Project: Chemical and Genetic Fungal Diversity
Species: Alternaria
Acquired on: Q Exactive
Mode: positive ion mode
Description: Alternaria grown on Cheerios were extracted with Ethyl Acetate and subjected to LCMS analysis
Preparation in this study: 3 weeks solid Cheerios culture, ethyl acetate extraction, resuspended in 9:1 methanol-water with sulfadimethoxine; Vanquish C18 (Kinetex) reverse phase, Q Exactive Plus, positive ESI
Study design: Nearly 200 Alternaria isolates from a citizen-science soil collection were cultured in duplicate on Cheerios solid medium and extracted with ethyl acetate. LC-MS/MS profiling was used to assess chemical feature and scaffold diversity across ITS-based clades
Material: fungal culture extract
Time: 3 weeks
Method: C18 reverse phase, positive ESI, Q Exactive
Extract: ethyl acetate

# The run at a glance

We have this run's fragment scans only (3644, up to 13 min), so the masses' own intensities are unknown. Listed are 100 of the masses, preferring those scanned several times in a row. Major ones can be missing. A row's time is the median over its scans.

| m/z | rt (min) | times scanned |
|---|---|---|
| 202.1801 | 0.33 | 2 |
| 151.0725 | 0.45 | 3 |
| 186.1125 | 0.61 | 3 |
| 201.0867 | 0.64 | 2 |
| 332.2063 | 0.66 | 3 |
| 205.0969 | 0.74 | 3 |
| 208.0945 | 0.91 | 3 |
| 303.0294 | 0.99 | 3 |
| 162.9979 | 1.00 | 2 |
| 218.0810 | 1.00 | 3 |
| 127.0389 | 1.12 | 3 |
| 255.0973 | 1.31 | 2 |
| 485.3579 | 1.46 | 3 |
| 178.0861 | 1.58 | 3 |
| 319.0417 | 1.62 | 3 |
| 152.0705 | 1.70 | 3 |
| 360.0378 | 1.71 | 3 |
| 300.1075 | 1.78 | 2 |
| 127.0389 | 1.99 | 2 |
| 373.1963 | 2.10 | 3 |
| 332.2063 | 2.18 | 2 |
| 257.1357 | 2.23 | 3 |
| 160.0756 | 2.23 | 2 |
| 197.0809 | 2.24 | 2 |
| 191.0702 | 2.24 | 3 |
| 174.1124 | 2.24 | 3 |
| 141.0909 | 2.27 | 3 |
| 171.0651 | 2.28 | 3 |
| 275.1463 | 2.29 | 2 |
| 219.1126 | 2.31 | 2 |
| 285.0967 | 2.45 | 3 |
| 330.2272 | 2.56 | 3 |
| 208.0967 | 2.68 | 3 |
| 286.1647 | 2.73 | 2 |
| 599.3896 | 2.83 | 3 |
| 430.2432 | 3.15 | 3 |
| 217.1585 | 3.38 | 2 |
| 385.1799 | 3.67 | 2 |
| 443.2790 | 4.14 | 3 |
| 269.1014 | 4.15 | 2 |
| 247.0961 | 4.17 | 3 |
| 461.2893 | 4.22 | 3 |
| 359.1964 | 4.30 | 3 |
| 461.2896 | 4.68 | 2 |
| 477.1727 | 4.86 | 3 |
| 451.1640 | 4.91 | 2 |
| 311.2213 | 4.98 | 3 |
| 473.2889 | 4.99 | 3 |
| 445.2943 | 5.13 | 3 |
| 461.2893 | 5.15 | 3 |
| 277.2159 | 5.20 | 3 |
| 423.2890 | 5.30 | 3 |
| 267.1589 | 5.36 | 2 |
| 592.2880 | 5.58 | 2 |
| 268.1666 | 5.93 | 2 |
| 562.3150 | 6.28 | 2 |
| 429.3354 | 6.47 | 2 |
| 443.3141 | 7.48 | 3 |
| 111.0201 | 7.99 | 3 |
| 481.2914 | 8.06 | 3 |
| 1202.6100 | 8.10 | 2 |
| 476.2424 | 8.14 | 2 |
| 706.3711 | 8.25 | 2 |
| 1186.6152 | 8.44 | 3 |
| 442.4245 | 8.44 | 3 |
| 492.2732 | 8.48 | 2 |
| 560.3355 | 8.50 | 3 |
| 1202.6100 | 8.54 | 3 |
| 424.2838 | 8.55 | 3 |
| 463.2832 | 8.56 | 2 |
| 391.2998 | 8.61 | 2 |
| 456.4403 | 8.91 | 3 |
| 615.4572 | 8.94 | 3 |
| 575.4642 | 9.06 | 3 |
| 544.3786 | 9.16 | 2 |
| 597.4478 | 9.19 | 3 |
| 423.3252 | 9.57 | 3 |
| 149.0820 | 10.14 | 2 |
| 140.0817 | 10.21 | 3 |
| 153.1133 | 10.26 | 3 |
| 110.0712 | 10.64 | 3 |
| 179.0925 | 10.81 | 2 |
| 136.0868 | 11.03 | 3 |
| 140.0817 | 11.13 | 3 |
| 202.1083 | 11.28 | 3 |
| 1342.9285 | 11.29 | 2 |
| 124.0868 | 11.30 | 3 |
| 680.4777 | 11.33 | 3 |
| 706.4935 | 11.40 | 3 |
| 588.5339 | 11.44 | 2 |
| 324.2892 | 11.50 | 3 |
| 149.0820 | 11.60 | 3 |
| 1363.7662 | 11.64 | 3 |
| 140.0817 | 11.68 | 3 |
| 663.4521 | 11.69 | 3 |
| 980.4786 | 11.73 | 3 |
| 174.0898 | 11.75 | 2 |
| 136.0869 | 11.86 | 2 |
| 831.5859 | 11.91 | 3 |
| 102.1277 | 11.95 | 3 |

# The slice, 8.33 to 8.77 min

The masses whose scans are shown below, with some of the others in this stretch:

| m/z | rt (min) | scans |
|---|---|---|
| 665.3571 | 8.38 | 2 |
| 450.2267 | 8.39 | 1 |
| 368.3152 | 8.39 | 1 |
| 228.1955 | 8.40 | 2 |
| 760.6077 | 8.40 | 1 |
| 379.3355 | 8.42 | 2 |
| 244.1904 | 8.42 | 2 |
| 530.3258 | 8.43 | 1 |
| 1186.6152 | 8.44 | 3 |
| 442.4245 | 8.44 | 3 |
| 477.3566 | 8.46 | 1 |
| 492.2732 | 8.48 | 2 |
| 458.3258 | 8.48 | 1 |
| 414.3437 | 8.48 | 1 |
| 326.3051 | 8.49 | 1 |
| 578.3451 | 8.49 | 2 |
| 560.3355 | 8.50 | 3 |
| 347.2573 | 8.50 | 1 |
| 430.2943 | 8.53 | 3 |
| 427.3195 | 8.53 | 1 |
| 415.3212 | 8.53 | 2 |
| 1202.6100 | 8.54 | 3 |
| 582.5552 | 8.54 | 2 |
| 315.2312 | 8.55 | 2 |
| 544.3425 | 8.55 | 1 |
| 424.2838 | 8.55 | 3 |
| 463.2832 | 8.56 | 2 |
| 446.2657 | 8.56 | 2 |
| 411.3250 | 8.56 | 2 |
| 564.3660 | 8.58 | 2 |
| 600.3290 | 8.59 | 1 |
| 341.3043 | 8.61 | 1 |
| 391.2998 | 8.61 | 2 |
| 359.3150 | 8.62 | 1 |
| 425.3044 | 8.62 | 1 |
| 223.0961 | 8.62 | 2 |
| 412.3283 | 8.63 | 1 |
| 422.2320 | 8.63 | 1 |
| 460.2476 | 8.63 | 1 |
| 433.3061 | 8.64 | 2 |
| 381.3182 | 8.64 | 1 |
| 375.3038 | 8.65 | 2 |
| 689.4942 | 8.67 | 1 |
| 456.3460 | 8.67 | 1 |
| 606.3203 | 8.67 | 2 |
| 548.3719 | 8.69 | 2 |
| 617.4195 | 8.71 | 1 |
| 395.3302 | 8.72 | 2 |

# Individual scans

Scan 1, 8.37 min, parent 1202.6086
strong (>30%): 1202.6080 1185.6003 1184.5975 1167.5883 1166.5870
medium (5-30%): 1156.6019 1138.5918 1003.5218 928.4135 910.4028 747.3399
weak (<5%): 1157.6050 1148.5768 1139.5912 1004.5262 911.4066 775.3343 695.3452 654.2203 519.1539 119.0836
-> Losses from the precursor: H2O to 1184.5975, 2 H2O to 1166.5870.

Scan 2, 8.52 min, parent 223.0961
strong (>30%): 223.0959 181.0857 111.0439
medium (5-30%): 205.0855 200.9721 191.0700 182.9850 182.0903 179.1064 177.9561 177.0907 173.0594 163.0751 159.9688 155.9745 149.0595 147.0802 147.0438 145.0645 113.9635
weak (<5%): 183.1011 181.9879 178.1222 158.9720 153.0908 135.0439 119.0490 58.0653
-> Ion C12H15O4+, likely [M+H]+ of C12H14O4; structure open.
Peaks: 111.0439 C6H7O2+ | 119.0490 C8H7O+ | 135.0439 C8H7O2+ (C4H8O2 lost) | 145.0645 C10H9O+ (C2H6O3 lost) | 147.0438 C9H7O2+ (C3H8O2 lost) | 147.0802 C10H11O+ (C2H4O3 lost) | 149.0595 C9H9O2+ (C3H6O2 lost) | 153.0908 C9H13O2+ (C3H2O2 lost) | 163.0751 C10H11O2+ (C2H4O2 lost) | 173.0594 C11H9O2+ | 177.0907 C11H13O2+ (CH2O2 lost) | 179.1064 C11H15O2+ (CO2 lost) | 181.0857 C10H13O3+ (C2H2O lost) | 191.0700 C11H11O3+ (CH4O lost) | 205.0855 C12H13O3+ (H2O lost) | 223.0959 C12H15O4+ (precursor)
Possible structures for C12H14O4 [M+H]+ (probability): Phomapyrone D, COc1cc(C(C)=CC(C)=O)oc(=O)c1C (0.12) | COc1cc(=O)oc(C(C)=CC(C)=O)c1C (in silico) (0.04) | Chenopodolan F, COC1=C(C)OC2OC(C)=CC(C(C)=O)=C12 (0.03) | COc1cc(C=C(C)C(C)=O)oc(=O)c1C (in silico) (0.03) | not listed (0.78)

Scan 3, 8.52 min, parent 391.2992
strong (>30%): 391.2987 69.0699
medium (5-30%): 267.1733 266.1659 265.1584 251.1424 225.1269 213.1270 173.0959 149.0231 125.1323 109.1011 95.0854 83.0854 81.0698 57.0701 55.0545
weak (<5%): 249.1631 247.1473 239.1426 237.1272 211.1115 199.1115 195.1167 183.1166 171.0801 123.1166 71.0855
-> Tentative composition C28H39O+. This ion alone may not settle the call.
Peaks: 55.0545 C4H7+ | 57.0701 C4H9+ | 69.0699 C5H9+ | 71.0855 C5H11+ | 81.0698 C6H9+ | 83.0854 C6H11+ | 95.0854 C7H11+ | 109.1011 C8H13+ | 125.1323 C9H17+ | 171.0801 C12H11O+ | 173.0959 C12H13O+ | 183.1166 C14H15+ | 195.1167 C15H15+ | 211.1115 C15H15O+ | 213.1270 C15H17O+ | 225.1269 C16H17O+ | 251.1424 C18H19O+ | 265.1584 C19H21O+ | 266.1659 C19H22O+• | 267.1733 C19H23O+ | 391.2987 C28H39O+ (precursor)

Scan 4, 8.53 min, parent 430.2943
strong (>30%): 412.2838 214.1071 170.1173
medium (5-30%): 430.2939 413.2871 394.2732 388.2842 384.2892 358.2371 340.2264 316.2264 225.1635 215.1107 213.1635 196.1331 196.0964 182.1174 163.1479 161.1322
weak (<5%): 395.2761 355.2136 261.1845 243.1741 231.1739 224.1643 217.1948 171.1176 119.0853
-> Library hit: CCC(C)c1c(O)c(C(=O)C2C3C(C)CC(C)CC3C=CC2C2(C)OC2C)c(O)n1C; C26H39NO4; [M+H]+.
Peaks: 119.0853 C9H11+ | 161.1322 C12H17+ | 163.1479 C12H19+ | 170.1173 C9H16NO2+ (*c1c(O)c(C(C)CC)n(C)c1O) | 171.1176 C13H15+ | 182.1174 C10H16NO2+ | 196.0964 C10H14NO3+ (*C(=O)c1c(O)c(C(C)CC)n(C)c1O) | 196.1331 C11H18NO2+ | 213.1635 C16H21+ | 214.1071 C10H16NO4+ | 217.1948 C16H25+ | 224.1643 C13H22NO2+ | 225.1635 C17H21+ | 231.1739 C16H23O+ | 243.1741 C17H23O+ | 261.1845 C17H25O2+ (*C(=O)C1C2C(C)CC(C)CC2C=CC1C1(C)OC1C) | 316.2264 C20H30NO2+ | 340.2264 C22H30NO2+ (C4H10O2 lost) | 358.2371 C22H32NO3+ (*C1C=CC2CC(C)CC(C)C2C1C(=O)c1c(O)c(C(C)CC)n(C)c1O) | 384.2892 C25H38NO2+ (CH2O2 lost) | 388.2842 C24H38NO3+ (C2H2O lost) | 394.2732 C26H36NO2+ (2 H2O lost) | 412.2838 C26H38NO3+ (H2O lost) | 430.2939 C26H40NO4+ (precursor)

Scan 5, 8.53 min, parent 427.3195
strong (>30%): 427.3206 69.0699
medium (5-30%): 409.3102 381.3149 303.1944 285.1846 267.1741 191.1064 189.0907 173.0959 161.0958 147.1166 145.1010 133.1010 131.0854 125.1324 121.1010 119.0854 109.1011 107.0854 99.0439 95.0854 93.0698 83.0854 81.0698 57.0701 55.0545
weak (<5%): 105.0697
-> Ion formula C28H43O3+; adduct and structure open. Likely class: Steroids and steroid derivatives.
Peaks: 55.0545 C4H7+ | 57.0701 C4H9+ | 69.0699 C5H9+ | 81.0698 C6H9+ | 83.0854 C6H11+ | 93.0698 C7H9+ | 95.0854 C7H11+ | 99.0439 C5H7O2+ | 105.0697 C8H9+ | 107.0854 C8H11+ | 109.1011 C8H13+ | 119.0854 C9H11+ | 125.1324 C9H17+ | 131.0854 C10H11+ | 133.1010 C10H13+ | 145.1010 C11H13+ | 147.1166 C11H15+ | 161.0958 C11H13O+ | 173.0959 C12H13O+ | 189.0907 C12H13O2+ | 191.1064 C12H15O2+ | 267.1741 C19H23O+ | 285.1846 C19H25O2+ | 303.1944 C19H27O3+ | 381.3149 C27H41O+ (CH2O2 lost) | 409.3102 C28H41O2+ (H2O lost) | 427.3206 C28H43O3+ (precursor)

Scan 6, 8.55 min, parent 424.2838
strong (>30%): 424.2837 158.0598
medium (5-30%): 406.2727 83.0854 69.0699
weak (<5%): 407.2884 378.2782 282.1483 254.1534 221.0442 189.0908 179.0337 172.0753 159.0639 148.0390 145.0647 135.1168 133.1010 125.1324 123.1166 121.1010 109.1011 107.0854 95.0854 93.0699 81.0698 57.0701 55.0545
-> Ion formula C27H38NO3+; adduct and structure open.
Peaks: 55.0545 C4H7+ | 57.0701 C4H9+ | 69.0699 C5H9+ | 81.0698 C6H9+ | 83.0854 C6H11+ | 95.0854 C7H11+ | 107.0854 C8H11+ | 109.1011 C8H13+ | 123.1166 C9H15+ | 133.1010 C10H13+ | 135.1168 C10H15+ | 145.0647 C10H9O+ | 148.0390 C8H6NO2+ | 158.0598 C10H8NO+ | 172.0753 C11H10NO+ | 254.1534 C17H20NO+ | 282.1483 C18H20NO2+ | 378.2782 C26H36NO+ (CH2O2 lost) | 406.2727 C27H36NO2+ (H2O lost) | 424.2837 C27H38NO3+ (precursor)

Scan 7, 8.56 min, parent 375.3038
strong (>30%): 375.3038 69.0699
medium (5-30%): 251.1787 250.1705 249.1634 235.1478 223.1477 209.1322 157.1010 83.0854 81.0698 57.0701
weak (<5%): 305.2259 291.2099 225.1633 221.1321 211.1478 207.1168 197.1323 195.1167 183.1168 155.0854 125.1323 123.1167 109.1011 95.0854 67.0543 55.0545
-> Ion formula C28H39+; adduct and structure open.
Peaks: 55.0545 C4H7+ | 57.0701 C4H9+ | 67.0543 C5H7+ | 69.0699 C5H9+ | 81.0698 C6H9+ | 83.0854 C6H11+ | 95.0854 C7H11+ | 109.1011 C8H13+ | 123.1167 C9H15+ | 125.1323 C9H17+ | 155.0854 C12H11+ | 157.1010 C12H13+ | 183.1168 C14H15+ | 195.1167 C15H15+ | 197.1323 C15H17+ | 207.1168 C16H15+ | 209.1322 C16H17+ | 211.1478 C16H19+ | 221.1321 C17H17+ | 223.1477 C17H19+ | 225.1633 C17H21+ | 235.1478 C18H19+ | 249.1634 C19H21+ | 250.1705 C19H22+• | 251.1787 C19H23+ | 291.2099 C22H27+ (C6H12 lost) | 305.2259 C23H29+ (C5H10 lost) | 375.3038 C28H39+ (precursor)

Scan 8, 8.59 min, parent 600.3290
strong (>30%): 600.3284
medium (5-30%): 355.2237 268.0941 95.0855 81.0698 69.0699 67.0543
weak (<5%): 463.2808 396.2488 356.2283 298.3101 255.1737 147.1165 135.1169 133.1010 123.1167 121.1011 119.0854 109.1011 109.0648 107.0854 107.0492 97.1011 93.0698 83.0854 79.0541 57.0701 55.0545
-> Formula candidates: C30H51NO9P+ 0.66. If C30H51NO9P+: peaks explained: 463.2808 C23H44O7P+, 355.2237 C16H36O6P+, 298.3101 C19H40NO+, 268.0941 C9H19NO6P+, 255.1737 C18H23O+, 147.1165 C11H15+, 135.1169 C10H15+, 133.1010 C10H13+, 123.1167 C9H15+, 119.0854 C9H11+, 109.1011 C8H13+, 109.0648 C7H9O+, 107.0854 C8H11+, 107.0492 C7H7O+, 97.1011 C7H13+, 95.0855 C7H11+, 93.0698 C7H9+, 83.0854 C6H11+, 81.0698 C6H9+, 79.0541 C6H7+, 69.0699 C5H9+, 67.0543 C5H7+, 57.0701 C4H9+, 55.0545 C4H7+.

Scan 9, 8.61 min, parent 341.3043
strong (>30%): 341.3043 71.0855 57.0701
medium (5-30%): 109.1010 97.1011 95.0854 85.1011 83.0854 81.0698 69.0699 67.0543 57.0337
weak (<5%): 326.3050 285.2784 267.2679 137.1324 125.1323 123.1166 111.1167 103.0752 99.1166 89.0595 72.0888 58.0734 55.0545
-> Ion formula C21H41O3+; adduct and structure open. Likely class: Glycerolipids.
Peaks: 55.0545 C4H7+ | 57.0337 C3H5O+ | 57.0701 C4H9+ | 67.0543 C5H7+ | 69.0699 C5H9+ | 71.0855 C5H11+ | 81.0698 C6H9+ | 83.0854 C6H11+ | 85.1011 C6H13+ | 95.0854 C7H11+ | 97.1011 C7H13+ | 103.0752 C5H11O2+ | 109.1010 C8H13+ | 111.1167 C8H15+ | 123.1166 C9H15+ | 137.1324 C10H17+ | 267.2679 C18H35O+ (C3H6O2 lost) | 285.2784 C18H37O2+ (C3H4O lost) | 341.3043 C21H41O3+ (precursor)

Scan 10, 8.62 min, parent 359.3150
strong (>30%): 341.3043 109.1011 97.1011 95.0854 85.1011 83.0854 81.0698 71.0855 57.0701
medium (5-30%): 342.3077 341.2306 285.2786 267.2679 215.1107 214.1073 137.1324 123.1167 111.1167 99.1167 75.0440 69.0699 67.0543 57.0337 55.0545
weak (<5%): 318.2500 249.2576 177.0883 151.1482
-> Ion C21H43O4+, likely [M+H]+ of C21H42O4; structure open. Likely class: Glycerolipids.
Peaks: 55.0545 C4H7+ | 57.0337 C3H5O+ | 57.0701 C4H9+ | 67.0543 C5H7+ | 69.0699 C5H9+ | 71.0855 C5H11+ | 75.0440 C3H7O2+ | 81.0698 C6H9+ | 83.0854 C6H11+ | 85.1011 C6H13+ | 95.0854 C7H11+ | 97.1011 C7H13+ | 99.1167 C7H15+ | 109.1011 C8H13+ | 111.1167 C8H15+ | 123.1167 C9H15+ | 137.1324 C10H17+ | 151.1482 C11H19+ | 249.2576 C18H33+ | 267.2679 C18H35O+ (C3H8O3 lost) | 285.2786 C18H37O2+ (C3H6O2 lost) | 341.3043 C21H41O3+ (H2O lost)

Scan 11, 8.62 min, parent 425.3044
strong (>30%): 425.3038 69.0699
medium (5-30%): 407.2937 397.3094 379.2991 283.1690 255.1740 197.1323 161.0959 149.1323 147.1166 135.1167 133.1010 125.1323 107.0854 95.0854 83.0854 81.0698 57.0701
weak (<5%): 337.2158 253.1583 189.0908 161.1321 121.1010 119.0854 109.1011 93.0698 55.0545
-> Ion formula C28H41O3+; adduct and structure open.
Peaks: 55.0545 C4H7+ | 57.0701 C4H9+ | 69.0699 C5H9+ | 81.0698 C6H9+ | 83.0854 C6H11+ | 93.0698 C7H9+ | 95.0854 C7H11+ | 107.0854 C8H11+ | 109.1011 C8H13+ | 119.0854 C9H11+ | 125.1323 C9H17+ | 133.1010 C10H13+ | 135.1167 C10H15+ | 147.1166 C11H15+ | 149.1323 C11H17+ | 161.0959 C11H13O+ | 189.0908 C12H13O2+ | 197.1323 C15H17+ | 253.1583 C18H21O+ | 255.1740 C18H23O+ | 283.1690 C19H23O2+ | 337.2158 C23H29O2+ (C5H12O lost) | 379.2991 C27H39O+ (CH2O2 lost) | 397.3094 C27H41O2+ (CO lost) | 407.2937 C28H39O2+ (H2O lost) | 425.3038 C28H41O3+ (precursor)

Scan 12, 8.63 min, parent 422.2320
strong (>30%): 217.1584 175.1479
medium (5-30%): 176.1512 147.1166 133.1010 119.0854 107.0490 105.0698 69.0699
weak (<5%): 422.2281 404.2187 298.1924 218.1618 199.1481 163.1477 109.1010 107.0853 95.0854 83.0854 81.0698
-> Ion formula C26H32NO4+; adduct and structure open.
Peaks: 69.0699 C5H9+ | 105.0698 C8H9+ | 107.0490 C7H7O+ | 119.0854 C9H11+ | 133.1010 C10H13+ | 147.1166 C11H15+ | 175.1479 C13H19+ | 217.1584 C15H21O+ | 422.2281 C26H32NO4+ (precursor)

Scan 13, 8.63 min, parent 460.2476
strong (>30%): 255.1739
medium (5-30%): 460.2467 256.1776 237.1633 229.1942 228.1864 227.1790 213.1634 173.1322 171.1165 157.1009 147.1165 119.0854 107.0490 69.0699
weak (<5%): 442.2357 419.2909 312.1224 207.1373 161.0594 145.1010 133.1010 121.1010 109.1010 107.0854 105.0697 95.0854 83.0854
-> Ion formula C29H34NO4+; adduct and structure open.
Peaks: 69.0699 C5H9+ | 83.0854 C6H11+ | 107.0490 C7H7O+ | 119.0854 C9H11+ | 133.1010 C10H13+ | 147.1165 C11H15+ | 157.1009 C12H13+ | 171.1165 C13H15+ | 173.1322 C13H17+ | 213.1634 C16H21+ | 227.1790 C17H23+ | 229.1942 C17H25+ | 237.1633 C18H21+ | 255.1739 C18H23O+ | 460.2467 C29H34NO4+ (precursor)

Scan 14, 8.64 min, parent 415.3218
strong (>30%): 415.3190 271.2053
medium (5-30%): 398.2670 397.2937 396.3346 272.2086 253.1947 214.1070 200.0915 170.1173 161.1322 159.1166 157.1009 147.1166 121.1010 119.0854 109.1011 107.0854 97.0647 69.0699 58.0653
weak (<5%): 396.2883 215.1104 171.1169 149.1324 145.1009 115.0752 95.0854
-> Ion formula C27H43O3+; adduct and structure open.
Peaks: 69.0699 C5H9+ | 95.0854 C7H11+ | 97.0647 C6H9O+ | 107.0854 C8H11+ | 109.1011 C8H13+ | 115.0752 C6H11O2+ | 119.0854 C9H11+ | 145.1009 C11H13+ | 147.1166 C11H15+ | 157.1009 C12H13+ | 159.1166 C12H15+ | 161.1322 C12H17+ | 253.1947 C19H25+ | 271.2053 C19H27O+ | 415.3190 C27H43O3+ (precursor)

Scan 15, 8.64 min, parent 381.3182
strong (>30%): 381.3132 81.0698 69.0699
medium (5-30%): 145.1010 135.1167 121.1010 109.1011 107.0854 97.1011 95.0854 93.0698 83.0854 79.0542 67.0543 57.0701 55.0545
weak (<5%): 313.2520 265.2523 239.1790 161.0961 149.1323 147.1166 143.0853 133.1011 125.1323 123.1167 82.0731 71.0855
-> Formula candidates: C24H45OS+ 0.68. If C24H45OS+: fragment formulas: 149.1323 C11H17+, 145.1010 C11H13+, 135.1167 C10H15+, 109.1011 C8H13+, 107.0854 C8H11+, 97.1011 C7H13+, 95.0854 C7H11+, 93.0698 C7H9+, 83.0854 C6H11+, 81.0698 C6H9+, 79.0542 C6H7+, 69.0699 C5H9+, 67.0543 C5H7+, 57.0701 C4H9+, 55.0545 C4H7+.

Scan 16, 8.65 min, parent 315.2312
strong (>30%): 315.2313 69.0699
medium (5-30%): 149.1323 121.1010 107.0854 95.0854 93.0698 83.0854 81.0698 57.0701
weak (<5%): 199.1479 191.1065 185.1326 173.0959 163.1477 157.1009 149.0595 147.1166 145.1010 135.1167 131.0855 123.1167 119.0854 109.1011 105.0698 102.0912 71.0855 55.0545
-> Ion formula C21H31O2+; adduct and structure open.
Peaks: 55.0545 C4H7+ | 57.0701 C4H9+ | 69.0699 C5H9+ | 71.0855 C5H11+ | 81.0698 C6H9+ | 83.0854 C6H11+ | 93.0698 C7H9+ | 95.0854 C7H11+ | 105.0698 C8H9+ | 107.0854 C8H11+ | 109.1011 C8H13+ | 119.0854 C9H11+ | 123.1167 C9H15+ | 131.0855 C10H11+ | 135.1167 C10H15+ | 145.1010 C11H13+ | 147.1166 C11H15+ | 149.0595 C9H9O2+ | 149.1323 C11H17+ | 157.1009 C12H13+ | 163.1477 C12H19+ | 173.0959 C12H13O+ | 185.1326 C14H17+ | 191.1065 C12H15O2+ | 199.1479 C15H19+ | 315.2313 C21H31O2+ (precursor)

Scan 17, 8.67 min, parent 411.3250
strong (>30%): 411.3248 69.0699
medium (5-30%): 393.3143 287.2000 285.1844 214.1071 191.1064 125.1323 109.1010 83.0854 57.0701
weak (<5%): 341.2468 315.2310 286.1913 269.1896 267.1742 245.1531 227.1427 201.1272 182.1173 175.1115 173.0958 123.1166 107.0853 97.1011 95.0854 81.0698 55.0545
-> Ion C28H43O2+, likely [M+H]+ of C28H42O2; structure open. Likely class: Steroids and steroid derivatives.
Peaks: 55.0545 C4H7+ | 57.0701 C4H9+ | 69.0699 C5H9+ | 81.0698 C6H9+ | 83.0854 C6H11+ | 95.0854 C7H11+ | 97.1011 C7H13+ | 107.0853 C8H11+ | 109.1010 C8H13+ | 123.1166 C9H15+ | 125.1323 C9H17+ | 173.0958 C12H13O+ | 175.1115 C12H15O+ | 191.1064 C12H15O2+ | 201.1272 C14H17O+ | 227.1427 C16H19O+ | 245.1531 C16H21O2+ | 267.1742 C19H23O+ | 269.1896 C19H25O+ | 285.1844 C19H25O2+ | 287.2000 C19H27O2+ | 315.2310 C21H31O2+ (C7H12 lost) | 341.2468 C23H33O2+ (C5H10 lost) | 393.3143 C28H41O+ (H2O lost) | 411.3248 C28H43O2+ (precursor)
Possible structures for C28H42O2 [M+H]+ (probability): cyathisterone, CC(C)C(C)C=CC(C)C1CCC2C3=CC(=O)C4CC(=O)CCC4(C)C3CCC21C (0.08) | CC(C)C(C)C=CC(C)C1CCC2C3=CC=C4CC(O)CCC4(C)C3C(=O)CC21C (0.04) | not listed (0.88)

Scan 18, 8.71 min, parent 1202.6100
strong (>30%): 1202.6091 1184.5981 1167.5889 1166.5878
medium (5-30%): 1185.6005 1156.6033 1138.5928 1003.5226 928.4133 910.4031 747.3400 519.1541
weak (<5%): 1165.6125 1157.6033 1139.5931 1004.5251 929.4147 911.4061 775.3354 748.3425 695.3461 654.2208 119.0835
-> Losses from the precursor: H2O to 1184.5981, 2 H2O to 1166.5878.

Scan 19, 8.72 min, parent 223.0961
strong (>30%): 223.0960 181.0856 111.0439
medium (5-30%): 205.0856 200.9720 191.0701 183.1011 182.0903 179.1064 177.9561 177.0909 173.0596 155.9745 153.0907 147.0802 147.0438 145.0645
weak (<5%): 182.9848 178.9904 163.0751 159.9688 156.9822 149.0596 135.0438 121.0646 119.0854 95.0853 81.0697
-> Ion formula C12H15O4+; adduct and structure open.
Peaks: 95.0853 C7H11+ | 111.0439 C6H7O2+ | 119.0854 C9H11+ | 135.0438 C8H7O2+ (C4H8O2 lost) | 145.0645 C10H9O+ (C2H6O3 lost) | 147.0438 C9H7O2+ (C3H8O2 lost) | 147.0802 C10H11O+ (C2H4O3 lost) | 149.0596 C9H9O2+ (C3H6O2 lost) | 153.0907 C9H13O2+ (C3H2O2 lost) | 163.0751 C10H11O2+ (C2H4O2 lost) | 173.0596 C11H9O2+ | 177.0909 C11H13O2+ (CH2O2 lost) | 179.1064 C11H15O2+ (CO2 lost) | 181.0856 C10H13O3+ (C2H2O lost) | 191.0701 C11H11O3+ (CH4O lost) | 205.0856 C12H13O3+ (H2O lost) | 223.0960 C12H15O4+ (precursor)

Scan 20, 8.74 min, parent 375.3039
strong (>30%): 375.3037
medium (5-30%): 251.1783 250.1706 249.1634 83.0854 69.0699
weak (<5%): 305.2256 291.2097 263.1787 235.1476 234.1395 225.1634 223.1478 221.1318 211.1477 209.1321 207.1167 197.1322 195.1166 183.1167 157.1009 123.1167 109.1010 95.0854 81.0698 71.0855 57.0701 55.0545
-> Ion formula C28H39+; adduct and structure open.
Peaks: 55.0545 C4H7+ | 57.0701 C4H9+ | 69.0699 C5H9+ | 71.0855 C5H11+ | 81.0698 C6H9+ | 83.0854 C6H11+ | 95.0854 C7H11+ | 109.1010 C8H13+ | 157.1009 C12H13+ | 183.1167 C14H15+ | 195.1166 C15H15+ | 197.1322 C15H17+ | 207.1167 C16H15+ | 209.1321 C16H17+ | 211.1477 C16H19+ | 221.1318 C17H17+ | 223.1478 C17H19+ | 225.1634 C17H21+ | 235.1476 C18H19+ | 249.1634 C19H21+ | 250.1706 C19H22+• | 251.1783 C19H23+ | 291.2097 C22H27+ (C6H12 lost) | 305.2256 C23H29+ (C5H10 lost) | 375.3037 C28H39+ (precursor)

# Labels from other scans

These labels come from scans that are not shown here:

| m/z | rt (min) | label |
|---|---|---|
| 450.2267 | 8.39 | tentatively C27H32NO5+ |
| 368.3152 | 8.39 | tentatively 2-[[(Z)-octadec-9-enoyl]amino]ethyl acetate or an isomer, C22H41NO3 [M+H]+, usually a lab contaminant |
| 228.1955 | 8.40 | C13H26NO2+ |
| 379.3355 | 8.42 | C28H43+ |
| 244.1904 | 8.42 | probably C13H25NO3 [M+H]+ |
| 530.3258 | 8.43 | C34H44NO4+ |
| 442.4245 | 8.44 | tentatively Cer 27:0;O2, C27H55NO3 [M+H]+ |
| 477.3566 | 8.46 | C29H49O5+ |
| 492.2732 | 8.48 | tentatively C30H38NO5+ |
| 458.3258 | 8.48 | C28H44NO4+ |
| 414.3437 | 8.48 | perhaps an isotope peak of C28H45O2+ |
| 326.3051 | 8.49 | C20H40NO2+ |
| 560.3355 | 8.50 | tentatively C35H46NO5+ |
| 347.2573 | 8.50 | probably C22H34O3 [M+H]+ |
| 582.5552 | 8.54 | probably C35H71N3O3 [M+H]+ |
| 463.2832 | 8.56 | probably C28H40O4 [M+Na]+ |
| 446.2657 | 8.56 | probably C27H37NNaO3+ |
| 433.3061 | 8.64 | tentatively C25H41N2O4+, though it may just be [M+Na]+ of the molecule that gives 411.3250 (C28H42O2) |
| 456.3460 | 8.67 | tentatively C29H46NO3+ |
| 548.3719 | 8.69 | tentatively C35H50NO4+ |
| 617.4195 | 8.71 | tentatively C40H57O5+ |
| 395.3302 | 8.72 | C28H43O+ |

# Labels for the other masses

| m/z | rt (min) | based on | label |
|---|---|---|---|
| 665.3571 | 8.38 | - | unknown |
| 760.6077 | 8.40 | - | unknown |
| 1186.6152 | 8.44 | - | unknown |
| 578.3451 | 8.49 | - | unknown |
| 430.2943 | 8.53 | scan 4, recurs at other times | putatively CCC(C)c1c(O)c(C(=O)C2C3C(C)CC(C)CC3C=CC2C2(C)OC2C)c(O)n1C, C26H39NO4 [M+H]+ (perhaps background, or a peak's tail) |
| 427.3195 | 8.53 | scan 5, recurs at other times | C28H43O3+ (perhaps background, or a peak's tail) |
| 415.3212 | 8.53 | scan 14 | C27H43O3+ |
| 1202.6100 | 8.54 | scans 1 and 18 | unknown |
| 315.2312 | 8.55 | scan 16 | C21H31O2+ |
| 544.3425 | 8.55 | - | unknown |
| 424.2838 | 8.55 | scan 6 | C27H38NO3+ |
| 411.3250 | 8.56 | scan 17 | probably C28H42O2 [M+H]+ |
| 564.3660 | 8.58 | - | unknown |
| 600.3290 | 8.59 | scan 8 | unknown |
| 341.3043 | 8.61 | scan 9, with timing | probably [M+H-H2O]+ of the molecule that gives 359.3150 (C21H42O4) |
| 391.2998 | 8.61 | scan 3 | tentatively C28H39O+ |
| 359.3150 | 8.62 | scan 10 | probably C21H42O4 [M+H]+ |
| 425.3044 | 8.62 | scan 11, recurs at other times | C28H41O3+ (perhaps background, or a peak's tail) |
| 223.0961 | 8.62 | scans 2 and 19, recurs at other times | probably C12H14O4 [M+H]+ (perhaps background, or a peak's tail) |
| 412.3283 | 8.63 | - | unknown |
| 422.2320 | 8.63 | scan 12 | C26H32NO4+ |
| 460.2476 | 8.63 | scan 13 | C29H34NO4+ |
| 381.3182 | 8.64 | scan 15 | unknown |
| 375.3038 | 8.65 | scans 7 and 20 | C28H39+ |
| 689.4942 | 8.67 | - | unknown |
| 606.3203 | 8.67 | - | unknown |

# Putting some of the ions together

- At 8.62 min, 2 masses probably come from one molecule, C21H42O4: 359.3150 [M+H]+ and 341.3043 [M+H-H2O]+.